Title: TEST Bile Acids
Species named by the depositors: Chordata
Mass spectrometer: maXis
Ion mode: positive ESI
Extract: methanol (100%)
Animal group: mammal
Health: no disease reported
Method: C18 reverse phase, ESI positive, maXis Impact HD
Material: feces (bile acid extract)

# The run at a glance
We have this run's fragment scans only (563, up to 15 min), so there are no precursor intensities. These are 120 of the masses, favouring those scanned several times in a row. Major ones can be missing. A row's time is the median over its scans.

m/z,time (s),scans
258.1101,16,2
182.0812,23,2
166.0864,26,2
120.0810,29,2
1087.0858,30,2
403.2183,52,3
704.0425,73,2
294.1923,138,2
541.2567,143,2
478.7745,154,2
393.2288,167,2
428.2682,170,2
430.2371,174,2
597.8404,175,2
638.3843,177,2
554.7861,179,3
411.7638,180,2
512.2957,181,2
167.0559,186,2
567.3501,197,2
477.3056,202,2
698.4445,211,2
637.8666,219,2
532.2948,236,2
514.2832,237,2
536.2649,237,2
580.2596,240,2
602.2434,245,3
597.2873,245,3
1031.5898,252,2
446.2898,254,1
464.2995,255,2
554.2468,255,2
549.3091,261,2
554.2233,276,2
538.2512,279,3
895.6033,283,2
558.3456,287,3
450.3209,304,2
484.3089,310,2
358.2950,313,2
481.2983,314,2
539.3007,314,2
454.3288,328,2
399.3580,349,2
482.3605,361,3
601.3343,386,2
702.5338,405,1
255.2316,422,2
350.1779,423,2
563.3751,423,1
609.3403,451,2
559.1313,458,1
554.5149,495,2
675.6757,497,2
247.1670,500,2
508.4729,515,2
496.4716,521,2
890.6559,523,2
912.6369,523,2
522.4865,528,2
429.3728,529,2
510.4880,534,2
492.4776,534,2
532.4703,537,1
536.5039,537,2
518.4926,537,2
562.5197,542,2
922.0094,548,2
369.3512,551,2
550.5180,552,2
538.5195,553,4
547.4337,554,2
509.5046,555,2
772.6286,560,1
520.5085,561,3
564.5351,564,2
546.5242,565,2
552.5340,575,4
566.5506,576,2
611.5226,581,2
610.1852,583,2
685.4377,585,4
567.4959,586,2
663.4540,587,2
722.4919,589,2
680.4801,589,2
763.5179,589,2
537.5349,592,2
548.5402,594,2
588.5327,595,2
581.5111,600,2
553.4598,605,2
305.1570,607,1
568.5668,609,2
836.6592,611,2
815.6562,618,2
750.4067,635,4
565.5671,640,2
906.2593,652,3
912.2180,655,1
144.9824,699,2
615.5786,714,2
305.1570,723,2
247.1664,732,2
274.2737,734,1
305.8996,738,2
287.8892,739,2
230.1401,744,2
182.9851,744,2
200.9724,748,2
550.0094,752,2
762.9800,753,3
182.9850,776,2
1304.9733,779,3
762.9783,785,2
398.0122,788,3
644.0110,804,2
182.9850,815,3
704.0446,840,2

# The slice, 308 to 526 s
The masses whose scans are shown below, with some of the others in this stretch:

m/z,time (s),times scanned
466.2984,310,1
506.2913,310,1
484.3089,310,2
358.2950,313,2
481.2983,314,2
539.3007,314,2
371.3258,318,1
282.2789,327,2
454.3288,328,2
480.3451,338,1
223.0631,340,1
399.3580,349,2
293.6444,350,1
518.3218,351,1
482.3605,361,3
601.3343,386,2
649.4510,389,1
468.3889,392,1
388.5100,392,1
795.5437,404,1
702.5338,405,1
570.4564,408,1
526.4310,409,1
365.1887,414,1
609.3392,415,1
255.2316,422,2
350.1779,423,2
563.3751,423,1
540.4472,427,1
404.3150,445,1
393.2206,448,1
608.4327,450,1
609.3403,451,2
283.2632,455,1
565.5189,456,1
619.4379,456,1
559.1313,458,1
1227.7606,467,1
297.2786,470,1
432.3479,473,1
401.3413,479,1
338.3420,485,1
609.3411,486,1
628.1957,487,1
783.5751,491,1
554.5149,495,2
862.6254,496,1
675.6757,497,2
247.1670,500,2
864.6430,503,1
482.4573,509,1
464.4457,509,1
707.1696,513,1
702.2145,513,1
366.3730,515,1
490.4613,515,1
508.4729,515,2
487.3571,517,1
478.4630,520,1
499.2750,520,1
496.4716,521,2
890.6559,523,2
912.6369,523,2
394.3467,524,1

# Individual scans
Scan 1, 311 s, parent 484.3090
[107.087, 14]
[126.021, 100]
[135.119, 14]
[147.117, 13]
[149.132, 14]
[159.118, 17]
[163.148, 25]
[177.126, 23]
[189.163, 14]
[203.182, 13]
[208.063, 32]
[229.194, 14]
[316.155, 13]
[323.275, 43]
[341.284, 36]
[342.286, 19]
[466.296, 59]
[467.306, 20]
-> [M+H]+ of Taurolithocholic acid (C26H45NO5S); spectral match. CC(CCC(=O)NCCS(=O)(=O)O)C1CCC2C3CCC4CC(O)CCC4(C)C3CCC12C Alternative with the same formula: CC(CCC(=O)NCCS(=O)(=O)O)C1CCC2C3CCC4CCCCC4(C)C3CC(O)C12C.
Peaks: 467.306: C26H45NO4S+•; 341.284: C24H37O+; 323.275: C24H35+; 229.194: C17H25+; 208.063: C7H14NO4S+; 203.182: C12H27S+; 189.163: C14H21+; 163.148: C12H19+; 159.118: C12H15+; 149.132: C11H17+; 147.117: C11H15+; 126.021: C2H8NO3S+

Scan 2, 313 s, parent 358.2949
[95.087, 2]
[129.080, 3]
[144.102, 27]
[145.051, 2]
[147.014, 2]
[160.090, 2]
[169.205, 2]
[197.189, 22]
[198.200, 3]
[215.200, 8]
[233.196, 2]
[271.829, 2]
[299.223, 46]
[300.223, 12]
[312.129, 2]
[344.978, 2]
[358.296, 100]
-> Neutral losses: C3H9N to 299.223. Tentative formulas, best first: C20H40NO4+, score 0.88. Under C20H40NO4+: assigned product ions: 299.223 C17H31O4+, 215.200 C13H27O2+, 197.189 C13H25O+, 144.102 C7H14NO2+.

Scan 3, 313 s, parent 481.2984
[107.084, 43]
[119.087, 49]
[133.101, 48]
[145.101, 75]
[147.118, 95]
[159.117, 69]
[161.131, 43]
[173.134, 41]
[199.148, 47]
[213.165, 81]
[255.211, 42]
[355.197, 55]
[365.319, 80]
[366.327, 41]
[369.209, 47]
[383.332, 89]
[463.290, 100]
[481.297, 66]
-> C27H45O5S+; most likely C27H48O7S as [M+H-2H2O]+. No structure assigned.

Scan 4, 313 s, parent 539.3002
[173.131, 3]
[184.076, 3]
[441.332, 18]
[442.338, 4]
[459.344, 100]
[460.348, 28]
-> C27H48NaO7S+; most likely C27H48O7S as [M+Na]+. No structure assigned. (p = 0.85). Class: Steroids and steroid derivatives.
Peaks: 459.344: C27H48NaO4+ (SO3 lost)

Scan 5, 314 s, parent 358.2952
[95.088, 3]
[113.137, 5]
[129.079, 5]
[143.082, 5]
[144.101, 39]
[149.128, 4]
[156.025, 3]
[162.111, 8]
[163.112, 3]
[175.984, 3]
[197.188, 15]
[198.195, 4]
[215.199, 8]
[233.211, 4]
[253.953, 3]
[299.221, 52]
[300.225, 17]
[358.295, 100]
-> Neutral losses: C3H9N to 299.221. Small ions: 143.082 C6H11N2O2+.

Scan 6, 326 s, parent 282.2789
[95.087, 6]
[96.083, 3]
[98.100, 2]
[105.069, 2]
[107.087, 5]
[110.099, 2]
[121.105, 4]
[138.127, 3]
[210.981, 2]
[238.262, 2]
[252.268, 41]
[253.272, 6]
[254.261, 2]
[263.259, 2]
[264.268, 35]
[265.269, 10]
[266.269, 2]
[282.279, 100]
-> The ion is C18H36NO+. A better scan would help confirm this. (p = 0.97).
Peaks: 282.279: C18H36NO+ (precursor); 264.268: C18H34N+ (H2O lost); 252.268: C17H34N+ (CH2O lost); 138.127: C9H16N+

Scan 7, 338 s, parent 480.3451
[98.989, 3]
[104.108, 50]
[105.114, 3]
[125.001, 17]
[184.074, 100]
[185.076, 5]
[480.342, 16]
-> Ion formula probably C24H51NO6P+. This spectrum alone may not be enough to confirm it. (p = 0.69).
Peaks: 480.342: C24H51NO6P+ (precursor); 184.074: C5H15NO4P+; 104.108: C5H14NO+

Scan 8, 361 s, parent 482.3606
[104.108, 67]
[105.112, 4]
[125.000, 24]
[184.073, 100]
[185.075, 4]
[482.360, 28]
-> Probably LPC O-16:0, C24H52NO6P, as [M+H]+. (p = 0.88).
Peaks: 482.360: C24H53NO6P+ (precursor); 184.073: C5H15NO4P+; 125.000: C2H6O4P+; 104.108: C5H14NO+

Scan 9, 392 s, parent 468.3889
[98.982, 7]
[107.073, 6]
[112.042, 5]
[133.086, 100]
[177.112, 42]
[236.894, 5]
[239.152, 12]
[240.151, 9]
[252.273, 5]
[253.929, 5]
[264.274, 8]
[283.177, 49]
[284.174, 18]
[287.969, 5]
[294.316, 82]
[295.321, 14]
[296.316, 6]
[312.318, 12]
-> Tentatively Hexaethylene glycol monododecyl ether, CCCCCCCCCCCCOCCOCCOCCOCCOCCOCCO or a related isomer (C24H50O7, [M+NH4]+).

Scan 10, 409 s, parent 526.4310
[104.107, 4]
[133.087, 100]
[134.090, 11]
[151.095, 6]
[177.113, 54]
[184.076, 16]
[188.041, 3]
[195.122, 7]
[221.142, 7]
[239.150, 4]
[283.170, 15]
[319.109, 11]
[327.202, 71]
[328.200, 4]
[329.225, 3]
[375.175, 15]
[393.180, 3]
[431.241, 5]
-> C27H60NO8+; most likely C27H56O8 as [M+NH4]+. No structure assigned. (p = 0.95). Class: Organooxygen compounds.
Peaks: 327.202: C14H31O8+; 195.122: C8H19O5+
Candidates for C27H56O8 [M+NH4]+, with the chance of each: 0.17 CCCCCCCCCCCCCOCCOCCOCCOCCOCCOCCOCCO; 0.09 CCCCCCCCCCCC(C)OCCOCCOCCOCCOCCOCCOCCO (in silico); 0.74 other

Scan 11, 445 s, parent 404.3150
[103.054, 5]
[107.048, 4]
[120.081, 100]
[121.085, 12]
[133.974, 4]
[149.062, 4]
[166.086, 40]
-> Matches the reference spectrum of Phe-C16:0. Formula C25H41NO3, ion [M+H]+, structure CCCCCCCCCCCCCCCC(=O)NC(Cc1ccccc1)C(=O)O. The isomer FA 16:0 amide of phenylalanine fits about as well.
Peaks: 166.086: C9H12NO2+; 120.081: C8H10N+; 103.054: C8H7+

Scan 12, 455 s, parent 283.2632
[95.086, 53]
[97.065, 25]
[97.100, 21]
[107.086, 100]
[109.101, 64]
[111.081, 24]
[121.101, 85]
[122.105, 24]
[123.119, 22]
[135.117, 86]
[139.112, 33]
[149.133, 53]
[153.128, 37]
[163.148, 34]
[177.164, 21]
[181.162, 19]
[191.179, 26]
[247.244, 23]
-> C18H35O2+; most likely C18H34O2 as [M+H]+. No structure assigned. A better scan would help confirm this. (p = 0.81).
Peaks: 153.128: C10H17O+; 149.133: C11H17+; 139.112: C9H15O+; 135.117: C10H15+; 121.101: C9H13+; 111.081: C7H11O+; 109.101: C8H13+; 107.086: C8H11+; 97.100: C7H13+; 97.065: C6H9O+; 95.086: C7H11+

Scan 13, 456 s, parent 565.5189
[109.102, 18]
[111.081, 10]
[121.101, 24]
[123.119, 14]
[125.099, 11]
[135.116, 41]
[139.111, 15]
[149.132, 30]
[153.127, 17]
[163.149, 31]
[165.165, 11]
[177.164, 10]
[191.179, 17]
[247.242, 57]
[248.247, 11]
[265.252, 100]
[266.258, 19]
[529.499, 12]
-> The ion is C36H69O4+. (p = 1.00). Class: Fatty Acyls.
Peaks: 529.499: C36H65O2+ (2 H2O lost); 265.252: C18H33O+; 247.242: C18H31+; 191.179: C14H23+; 177.164: C13H21+; 163.149: C12H19+; 153.127: C10H17O+; 149.132: C11H17+; 139.111: C9H15O+; 135.116: C10H15+; 121.101: C9H13+; 111.081: C7H11O+; 109.102: C8H13+

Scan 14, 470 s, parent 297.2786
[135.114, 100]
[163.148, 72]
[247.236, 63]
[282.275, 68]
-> Ion formula probably C19H37O2+. Much of the strong signal is not assigned to this ion.

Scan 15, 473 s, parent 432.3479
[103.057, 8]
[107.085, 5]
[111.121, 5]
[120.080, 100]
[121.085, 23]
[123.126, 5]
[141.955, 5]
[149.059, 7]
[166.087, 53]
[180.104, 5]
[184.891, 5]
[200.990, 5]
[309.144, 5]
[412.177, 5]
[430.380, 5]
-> Level 2: C27H45NO3 | [M+H]+ | CCCCCCCCCCCCCCCCCC(=O)NC(Cc1ccccc1)C(=O)O Chain, branch and double-bond positions are not determined.
Peaks: 166.087: C9H12NO2+; 149.059: C9H9O2+; 120.080: C8H10N+

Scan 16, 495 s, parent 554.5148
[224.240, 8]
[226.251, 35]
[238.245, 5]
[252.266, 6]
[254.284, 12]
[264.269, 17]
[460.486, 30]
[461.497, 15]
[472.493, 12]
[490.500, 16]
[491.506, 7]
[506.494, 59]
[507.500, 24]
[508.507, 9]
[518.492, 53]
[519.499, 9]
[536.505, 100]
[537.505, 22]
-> C34H68NO4+; most likely C34H67NO4 as [M+H]+. No structure assigned. (p = 0.97).
Peaks: 536.505: C34H66NO3+ (H2O lost); 518.492: C34H64NO2+ (2 H2O lost); 508.507: C33H66NO2+ (CH2O2 lost); 506.494: C33H64NO2+ (CH4O2 lost); 490.500: C33H64NO+ (CH2O2 + H2O lost); 460.486: C32H62N+ (C2H6O4 lost); 264.269: C18H34N+; 254.284: C17H36N+

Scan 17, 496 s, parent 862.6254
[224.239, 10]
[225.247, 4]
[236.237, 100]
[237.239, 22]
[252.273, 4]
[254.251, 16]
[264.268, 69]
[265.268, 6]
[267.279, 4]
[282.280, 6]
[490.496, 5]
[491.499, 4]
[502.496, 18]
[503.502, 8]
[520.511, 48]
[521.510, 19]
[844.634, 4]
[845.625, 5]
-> Probably Hex2Cer 34:1;O2, C46H87NO13, as [M+H]+. (p = 0.88).
Peaks: 520.511: C34H66NO2+; 282.280: C18H36NO+; 264.268: C18H34N+; 236.237: C16H30N+

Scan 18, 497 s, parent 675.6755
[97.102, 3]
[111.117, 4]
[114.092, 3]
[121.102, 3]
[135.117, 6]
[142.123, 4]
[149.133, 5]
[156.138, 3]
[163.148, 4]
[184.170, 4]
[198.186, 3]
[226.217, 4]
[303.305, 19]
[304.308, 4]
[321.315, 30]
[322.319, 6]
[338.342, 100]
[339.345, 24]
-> The ion is C44H87N2O2+. (p = 0.99). Class: Fatty Acyls.
Peaks: 338.342: C22H44NO+; 321.315: C22H41O+; 303.305: C22H39+; 184.170: C11H22NO+; 163.148: C12H19+; 149.133: C11H17+; 135.117: C10H15+; 111.117: C8H15+

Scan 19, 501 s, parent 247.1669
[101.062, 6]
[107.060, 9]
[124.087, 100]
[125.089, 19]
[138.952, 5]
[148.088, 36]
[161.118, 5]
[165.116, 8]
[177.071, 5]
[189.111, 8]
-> Possibly a dimer of the ion at 124.087. Small ions: 124.087 C6H10N3+.

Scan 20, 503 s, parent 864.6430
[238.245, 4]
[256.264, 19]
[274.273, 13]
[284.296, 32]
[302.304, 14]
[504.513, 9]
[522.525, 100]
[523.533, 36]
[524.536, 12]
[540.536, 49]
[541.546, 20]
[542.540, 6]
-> A weak lead: Hex2Cer 34:0;O2, C46H89NO13, [M+H]+. (p = 0.63).
Peaks: 540.536: C34H70NO3+; 522.525: C34H68NO2+; 504.513: C34H66NO+; 284.296: C18H38NO+; 256.264: C16H34NO+

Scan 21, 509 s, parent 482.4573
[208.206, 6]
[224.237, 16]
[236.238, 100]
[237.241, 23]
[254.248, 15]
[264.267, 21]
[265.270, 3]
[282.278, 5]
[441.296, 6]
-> Probably Cer 30:1;O2, C30H59NO3, as [M+H]+. (p = 0.75).
Peaks: 282.278: C18H36NO+; 254.248: C16H32NO+; 236.238: C16H30N+; 224.237: C15H30N+; 208.206: C14H26N+

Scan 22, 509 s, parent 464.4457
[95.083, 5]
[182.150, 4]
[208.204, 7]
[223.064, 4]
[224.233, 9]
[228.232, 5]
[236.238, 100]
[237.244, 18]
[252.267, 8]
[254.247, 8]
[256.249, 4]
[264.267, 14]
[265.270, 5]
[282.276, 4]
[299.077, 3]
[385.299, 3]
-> A weak lead: Cer 30:1;O2, C30H59NO3, [M+H-H2O]+. This ion alone may not settle the call. (p = 0.58).
Peaks: 254.247: C16H32NO+; 236.238: C16H30N+; 228.232: C14H30NO+

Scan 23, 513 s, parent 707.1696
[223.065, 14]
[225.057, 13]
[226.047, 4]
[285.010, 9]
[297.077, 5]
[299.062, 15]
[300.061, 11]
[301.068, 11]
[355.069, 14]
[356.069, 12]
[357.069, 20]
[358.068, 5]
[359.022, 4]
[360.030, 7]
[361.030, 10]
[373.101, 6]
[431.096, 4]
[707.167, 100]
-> Not annotated.

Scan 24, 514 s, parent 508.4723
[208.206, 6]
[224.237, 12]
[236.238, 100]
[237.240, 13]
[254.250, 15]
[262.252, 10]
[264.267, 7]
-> A weak lead: Cer 32:2;O2, C32H61NO3, [M+H]+. (p = 0.66).
Peaks: 262.252: C18H32N+; 236.238: C16H30N+; 224.237: C15H30N+; 208.206: C14H26N+

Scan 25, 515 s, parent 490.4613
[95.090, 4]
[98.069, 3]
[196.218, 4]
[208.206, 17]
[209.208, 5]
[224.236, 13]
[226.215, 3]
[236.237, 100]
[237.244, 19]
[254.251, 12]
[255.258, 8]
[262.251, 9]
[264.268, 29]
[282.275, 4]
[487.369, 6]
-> Comes out with scan 24, and together they fit one molecule, C32H61NO3, as [M+H]+ there and [M+H-H2O]+ here. That would make the ion C32H60NO2+.
Peaks: 264.268: C18H34N+; 236.237: C16H30N+; 208.206: C14H26N+

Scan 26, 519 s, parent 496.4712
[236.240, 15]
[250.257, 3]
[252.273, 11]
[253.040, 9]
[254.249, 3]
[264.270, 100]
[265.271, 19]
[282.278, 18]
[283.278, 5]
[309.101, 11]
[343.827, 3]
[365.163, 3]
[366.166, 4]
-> Lipid: Cer 18:1;O2/13:0 (C31H61NO3, [M+H]+).
Peaks: 282.278: C18H36NO+; 264.270: C18H34N+

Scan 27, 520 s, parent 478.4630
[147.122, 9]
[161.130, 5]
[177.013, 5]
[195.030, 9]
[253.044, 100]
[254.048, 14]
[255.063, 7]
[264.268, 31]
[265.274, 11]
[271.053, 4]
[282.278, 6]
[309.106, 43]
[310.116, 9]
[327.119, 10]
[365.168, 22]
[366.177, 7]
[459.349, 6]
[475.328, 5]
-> Appears at about the same time as scan 26, and together they fit one molecule, C31H61NO3, as [M+H]+ there and [M+H-H2O]+ here. ceramide; Cer 18:1;O2/13:0; C31H61NO3; [M+H-H2O]+.
Peaks: 264.268: C18H34N+

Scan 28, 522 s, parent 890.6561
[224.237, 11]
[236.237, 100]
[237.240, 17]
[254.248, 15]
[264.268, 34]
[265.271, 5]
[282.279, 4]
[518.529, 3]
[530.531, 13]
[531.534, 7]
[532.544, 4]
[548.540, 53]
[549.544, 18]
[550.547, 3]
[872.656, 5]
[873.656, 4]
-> A weak lead: Hex2Cer 36:1;O2, C48H91NO13, [M+H]+. (p = 0.63).
Peaks: 548.540: C36H70NO2+; 530.531: C36H68NO+; 264.268: C18H34N+; 254.248: C16H32NO+; 236.237: C16H30N+; 224.237: C15H30N+

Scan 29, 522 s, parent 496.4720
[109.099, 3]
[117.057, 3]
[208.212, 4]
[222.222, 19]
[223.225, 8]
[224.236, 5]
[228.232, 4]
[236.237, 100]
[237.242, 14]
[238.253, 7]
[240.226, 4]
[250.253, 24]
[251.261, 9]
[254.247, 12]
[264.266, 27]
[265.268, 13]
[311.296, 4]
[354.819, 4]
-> C31H62NO3+; most likely C31H61NO3 as [M+H]+. No structure assigned. (p = 0.93). Class: Sphingolipids. A better scan would help confirm this.
Peaks: 254.247: C16H32NO+; 250.253: C17H32N+; 238.253: C16H32N+; 236.237: C16H30N+; 228.232: C14H30NO+; 222.222: C15H28N+

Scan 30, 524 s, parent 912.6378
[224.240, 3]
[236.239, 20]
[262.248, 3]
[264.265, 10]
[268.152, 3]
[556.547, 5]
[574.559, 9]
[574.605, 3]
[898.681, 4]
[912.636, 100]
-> Comes out with scan 28, and together they fit one molecule, C48H91NO13, as [M+H]+ there and [M+Na]+ here. That would make the ion C48H91NNaO13+.

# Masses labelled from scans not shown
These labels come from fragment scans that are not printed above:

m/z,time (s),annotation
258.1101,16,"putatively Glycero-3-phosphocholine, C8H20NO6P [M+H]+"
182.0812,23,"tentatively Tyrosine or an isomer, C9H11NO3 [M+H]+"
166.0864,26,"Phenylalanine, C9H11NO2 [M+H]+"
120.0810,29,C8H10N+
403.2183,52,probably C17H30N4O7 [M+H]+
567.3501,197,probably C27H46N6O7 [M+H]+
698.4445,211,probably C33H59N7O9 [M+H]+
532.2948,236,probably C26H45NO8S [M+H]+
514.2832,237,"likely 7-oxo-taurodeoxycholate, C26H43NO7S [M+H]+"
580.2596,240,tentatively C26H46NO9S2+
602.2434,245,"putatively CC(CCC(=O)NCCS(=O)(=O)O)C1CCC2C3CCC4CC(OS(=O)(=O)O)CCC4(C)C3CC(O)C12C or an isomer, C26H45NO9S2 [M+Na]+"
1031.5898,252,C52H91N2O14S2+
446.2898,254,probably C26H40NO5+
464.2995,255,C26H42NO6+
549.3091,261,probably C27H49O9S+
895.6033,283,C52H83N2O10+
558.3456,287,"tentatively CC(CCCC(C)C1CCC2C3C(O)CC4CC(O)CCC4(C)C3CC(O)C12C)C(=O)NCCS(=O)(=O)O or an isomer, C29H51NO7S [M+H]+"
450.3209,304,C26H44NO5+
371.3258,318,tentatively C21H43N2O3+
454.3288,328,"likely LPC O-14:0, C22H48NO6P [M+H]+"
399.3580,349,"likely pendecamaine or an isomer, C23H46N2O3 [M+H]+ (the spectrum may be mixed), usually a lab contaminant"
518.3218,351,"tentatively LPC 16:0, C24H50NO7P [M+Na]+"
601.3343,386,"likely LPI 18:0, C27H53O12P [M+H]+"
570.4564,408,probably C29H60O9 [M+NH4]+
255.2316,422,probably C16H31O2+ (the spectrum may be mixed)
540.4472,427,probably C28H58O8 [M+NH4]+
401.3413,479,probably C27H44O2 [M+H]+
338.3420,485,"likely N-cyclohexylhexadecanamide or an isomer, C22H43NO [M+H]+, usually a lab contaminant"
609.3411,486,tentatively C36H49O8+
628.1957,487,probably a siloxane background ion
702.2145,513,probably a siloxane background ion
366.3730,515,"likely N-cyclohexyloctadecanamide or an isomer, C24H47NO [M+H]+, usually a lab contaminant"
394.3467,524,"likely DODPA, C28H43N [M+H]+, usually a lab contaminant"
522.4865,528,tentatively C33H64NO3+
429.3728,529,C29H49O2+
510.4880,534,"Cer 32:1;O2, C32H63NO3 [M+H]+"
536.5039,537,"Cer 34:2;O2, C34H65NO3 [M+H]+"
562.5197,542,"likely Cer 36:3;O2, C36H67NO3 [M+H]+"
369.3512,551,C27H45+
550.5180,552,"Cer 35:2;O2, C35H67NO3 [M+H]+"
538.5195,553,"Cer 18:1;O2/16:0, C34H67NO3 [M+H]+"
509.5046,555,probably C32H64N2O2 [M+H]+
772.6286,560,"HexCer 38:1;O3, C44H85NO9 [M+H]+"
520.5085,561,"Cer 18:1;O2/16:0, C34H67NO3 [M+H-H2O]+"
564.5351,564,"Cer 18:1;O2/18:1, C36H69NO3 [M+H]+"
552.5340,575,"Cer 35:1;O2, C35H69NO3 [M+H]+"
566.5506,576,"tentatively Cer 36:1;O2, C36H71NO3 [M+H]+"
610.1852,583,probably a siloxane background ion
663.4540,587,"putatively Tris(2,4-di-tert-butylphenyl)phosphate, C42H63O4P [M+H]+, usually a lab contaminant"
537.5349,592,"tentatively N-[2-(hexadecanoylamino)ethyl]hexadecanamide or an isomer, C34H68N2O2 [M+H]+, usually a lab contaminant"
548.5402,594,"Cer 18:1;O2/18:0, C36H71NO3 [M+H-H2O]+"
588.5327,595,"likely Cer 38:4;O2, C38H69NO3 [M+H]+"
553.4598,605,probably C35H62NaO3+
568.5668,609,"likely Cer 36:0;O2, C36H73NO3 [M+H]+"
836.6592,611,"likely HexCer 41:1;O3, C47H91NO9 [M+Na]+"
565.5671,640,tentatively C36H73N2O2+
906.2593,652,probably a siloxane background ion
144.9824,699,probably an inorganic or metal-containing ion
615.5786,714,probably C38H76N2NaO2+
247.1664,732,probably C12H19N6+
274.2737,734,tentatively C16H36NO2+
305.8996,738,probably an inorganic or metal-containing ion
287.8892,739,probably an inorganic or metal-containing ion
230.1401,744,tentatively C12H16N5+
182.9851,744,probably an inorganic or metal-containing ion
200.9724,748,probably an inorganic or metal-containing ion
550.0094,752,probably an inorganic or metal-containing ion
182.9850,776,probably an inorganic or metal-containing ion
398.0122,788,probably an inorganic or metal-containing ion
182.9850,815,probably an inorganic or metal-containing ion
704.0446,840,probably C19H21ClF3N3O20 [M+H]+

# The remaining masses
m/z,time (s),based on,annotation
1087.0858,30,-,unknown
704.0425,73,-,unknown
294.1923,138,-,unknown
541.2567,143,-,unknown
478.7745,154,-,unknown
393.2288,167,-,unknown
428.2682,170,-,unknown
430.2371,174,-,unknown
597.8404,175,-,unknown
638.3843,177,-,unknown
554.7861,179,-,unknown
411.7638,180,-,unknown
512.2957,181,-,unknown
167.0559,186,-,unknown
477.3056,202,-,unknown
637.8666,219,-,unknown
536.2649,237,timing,probably [M+Na]+ of the molecule that gives 514.2832 (likely 7-oxo-taurodeoxycholate)
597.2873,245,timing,probably [M+NH4]+ of the molecule that gives 602.2434 (C26H45NO9S2)
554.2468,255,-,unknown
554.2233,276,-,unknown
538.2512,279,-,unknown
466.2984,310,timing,probably [M+H-H2O]+ of the molecule that gives 484.3089 (putatively Taurolithocholic acid or an isomer)
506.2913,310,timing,probably [M+Na]+ of the molecule that gives 484.3089 (putatively Taurolithocholic acid or an isomer)
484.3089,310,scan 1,"putatively Taurolithocholic acid or an isomer, C26H45NO5S [M+H]+"
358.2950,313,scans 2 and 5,unknown
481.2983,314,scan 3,probably C27H48O7S [M+H-2H2O]+
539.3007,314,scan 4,probably C27H48O7S [M+Na]+
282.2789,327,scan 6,probably C18H36NO+
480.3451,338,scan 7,tentatively C24H51NO6P+
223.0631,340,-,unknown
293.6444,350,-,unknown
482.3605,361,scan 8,"likely LPC O-16:0, C24H52NO6P [M+H]+"
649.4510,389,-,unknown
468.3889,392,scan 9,"tentatively Hexaethylene glycol monododecyl ether or an isomer, C24H50O7 [M+NH4]+, usually a lab contaminant"
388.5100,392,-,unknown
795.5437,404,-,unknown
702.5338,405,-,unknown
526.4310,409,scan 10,probably C27H56O8 [M+NH4]+
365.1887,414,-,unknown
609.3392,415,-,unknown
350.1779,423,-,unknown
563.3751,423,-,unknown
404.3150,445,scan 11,"putatively Phe-C16:0 or an isomer, C25H41NO3 [M+H]+"
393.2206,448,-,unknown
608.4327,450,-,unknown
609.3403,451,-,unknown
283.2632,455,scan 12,probably C18H34O2 [M+H]+
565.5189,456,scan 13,C36H69O4+
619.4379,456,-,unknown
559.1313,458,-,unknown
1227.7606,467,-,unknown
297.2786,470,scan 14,tentatively C19H37O2+ (the spectrum may be mixed)
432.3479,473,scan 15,"putatively CCCCCCCCCCCCCCCCCC(=O)NC(Cc1ccccc1)C(=O)O or an isomer, C27H45NO3 [M+H]+"
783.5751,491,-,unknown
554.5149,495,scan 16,probably C34H67NO4 [M+H]+
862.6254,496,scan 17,"likely Hex2Cer 34:1;O2, C46H87NO13 [M+H]+"
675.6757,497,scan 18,C44H87N2O2+
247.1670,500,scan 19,unknown
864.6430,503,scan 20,"tentatively Hex2Cer 34:0;O2, C46H89NO13 [M+H]+"
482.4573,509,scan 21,"likely Cer 30:1;O2, C30H59NO3 [M+H]+"
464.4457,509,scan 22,"tentatively Cer 30:1;O2, C30H59NO3 [M+H-H2O]+"
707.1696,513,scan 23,unknown
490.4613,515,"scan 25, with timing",probably [M+H-H2O]+ of the molecule that gives 508.4729 (tentatively Cer 32:2;O2)
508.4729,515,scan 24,"tentatively Cer 32:2;O2, C32H61NO3 [M+H]+"
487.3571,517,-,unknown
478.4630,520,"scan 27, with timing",probably [M+H-H2O]+ of the molecule that gives 496.4716 (Cer 18:1;O2/13:0)
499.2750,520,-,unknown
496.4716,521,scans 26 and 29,"Cer 18:1;O2/13:0, C31H61NO3 [M+H]+"
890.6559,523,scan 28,"tentatively Hex2Cer 36:1;O2, C48H91NO13 [M+H]+"
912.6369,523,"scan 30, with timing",probably [M+Na]+ of the molecule that gives 890.6559 (tentatively Hex2Cer 36:1;O2)
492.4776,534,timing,probably [M+H-H2O]+ of the molecule that gives 510.4880 (Cer 32:1;O2)
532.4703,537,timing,probably [M+Na]+ of the molecule that gives 510.4880 (Cer 32:1;O2)
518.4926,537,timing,probably [M+H-H2O]+ of the molecule that gives 536.5039 (Cer 34:2;O2)
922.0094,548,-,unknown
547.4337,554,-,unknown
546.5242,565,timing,probably [M+H-H2O]+ of the molecule that gives 564.5351 (Cer 18:1;O2/18:1)
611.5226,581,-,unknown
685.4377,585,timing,"probably [M+Na]+ of the molecule that gives 663.4540 (putatively Tris(2,4-di-tert-butylphenyl)phosphate), usually a lab contaminant"
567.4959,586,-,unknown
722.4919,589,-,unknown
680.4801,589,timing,"probably [M+NH4]+ of the molecule that gives 663.4540 (putatively Tris(2,4-di-tert-butylphenyl)phosphate), usually a lab contaminant"
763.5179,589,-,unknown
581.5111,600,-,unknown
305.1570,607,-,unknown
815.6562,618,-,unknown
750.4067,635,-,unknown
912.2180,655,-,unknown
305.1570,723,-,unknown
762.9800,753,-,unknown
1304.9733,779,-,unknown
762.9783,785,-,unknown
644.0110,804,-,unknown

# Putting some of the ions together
- At 237 s, 2 masses probably come from one molecule, likely 7-oxo-taurodeoxycholate (C26H43NO7S): 514.2832 [M+H]+ and 536.2649 [M+Na]+.
- At 245 s, 2 masses probably come from one molecule, putatively CC(CCC(=O)NCCS(=O)(=O)O)C1CCC2C3CCC4CC(OS(=O)(=O)O)CCC4(C)C3CC(O)C12C or an isomer (C26H45NO9S2): 602.2434 [M+Na]+ and 597.2873 [M+NH4]+.
- At 310 s, 3 masses probably come from one molecule, putatively Taurolithocholic acid or an isomer (C26H45NO5S): 484.3089 [M+H]+, 506.2913 [M+Na]+ and 466.2984 [M+H-H2O]+.
- At 515 s, 2 masses probably come from one molecule, tentatively Cer 32:2;O2 (C32H61NO3): 508.4729 [M+H]+ and 490.4613 [M+H-H2O]+.
- At 521 s, 2 masses probably come from one molecule, Cer 18:1;O2/13:0 (C31H61NO3): 496.4716 [M+H]+ and 478.4630 [M+H-H2O]+.
- At 523 s, 2 masses probably come from one molecule, tentatively Hex2Cer 36:1;O2 (C48H91NO13): 890.6559 [M+H]+ and 912.6369 [M+Na]+.
- At 534 s, 3 masses probably come from one molecule, Cer 32:1;O2 (C32H63NO3): 510.4880 [M+H]+, 532.4703 [M+Na]+ and 492.4776 [M+H-H2O]+.
- At 537 s, 2 masses probably come from one molecule, Cer 34:2;O2 (C34H65NO3): 536.5039 [M+H]+ and 518.4926 [M+H-H2O]+.
- At 564 s, 2 masses probably come from one molecule, Cer 18:1;O2/18:1 (C36H69NO3): 564.5351 [M+H]+ and 546.5242 [M+H-H2O]+.
- At 587 s, 3 masses probably come from one molecule, putatively Tris(2,4-di-tert-butylphenyl)phosphate (C42H63O4P), usually a lab contaminant: 663.4540 [M+H]+, 685.4377 [M+Na]+ and 680.4801 [M+NH4]+.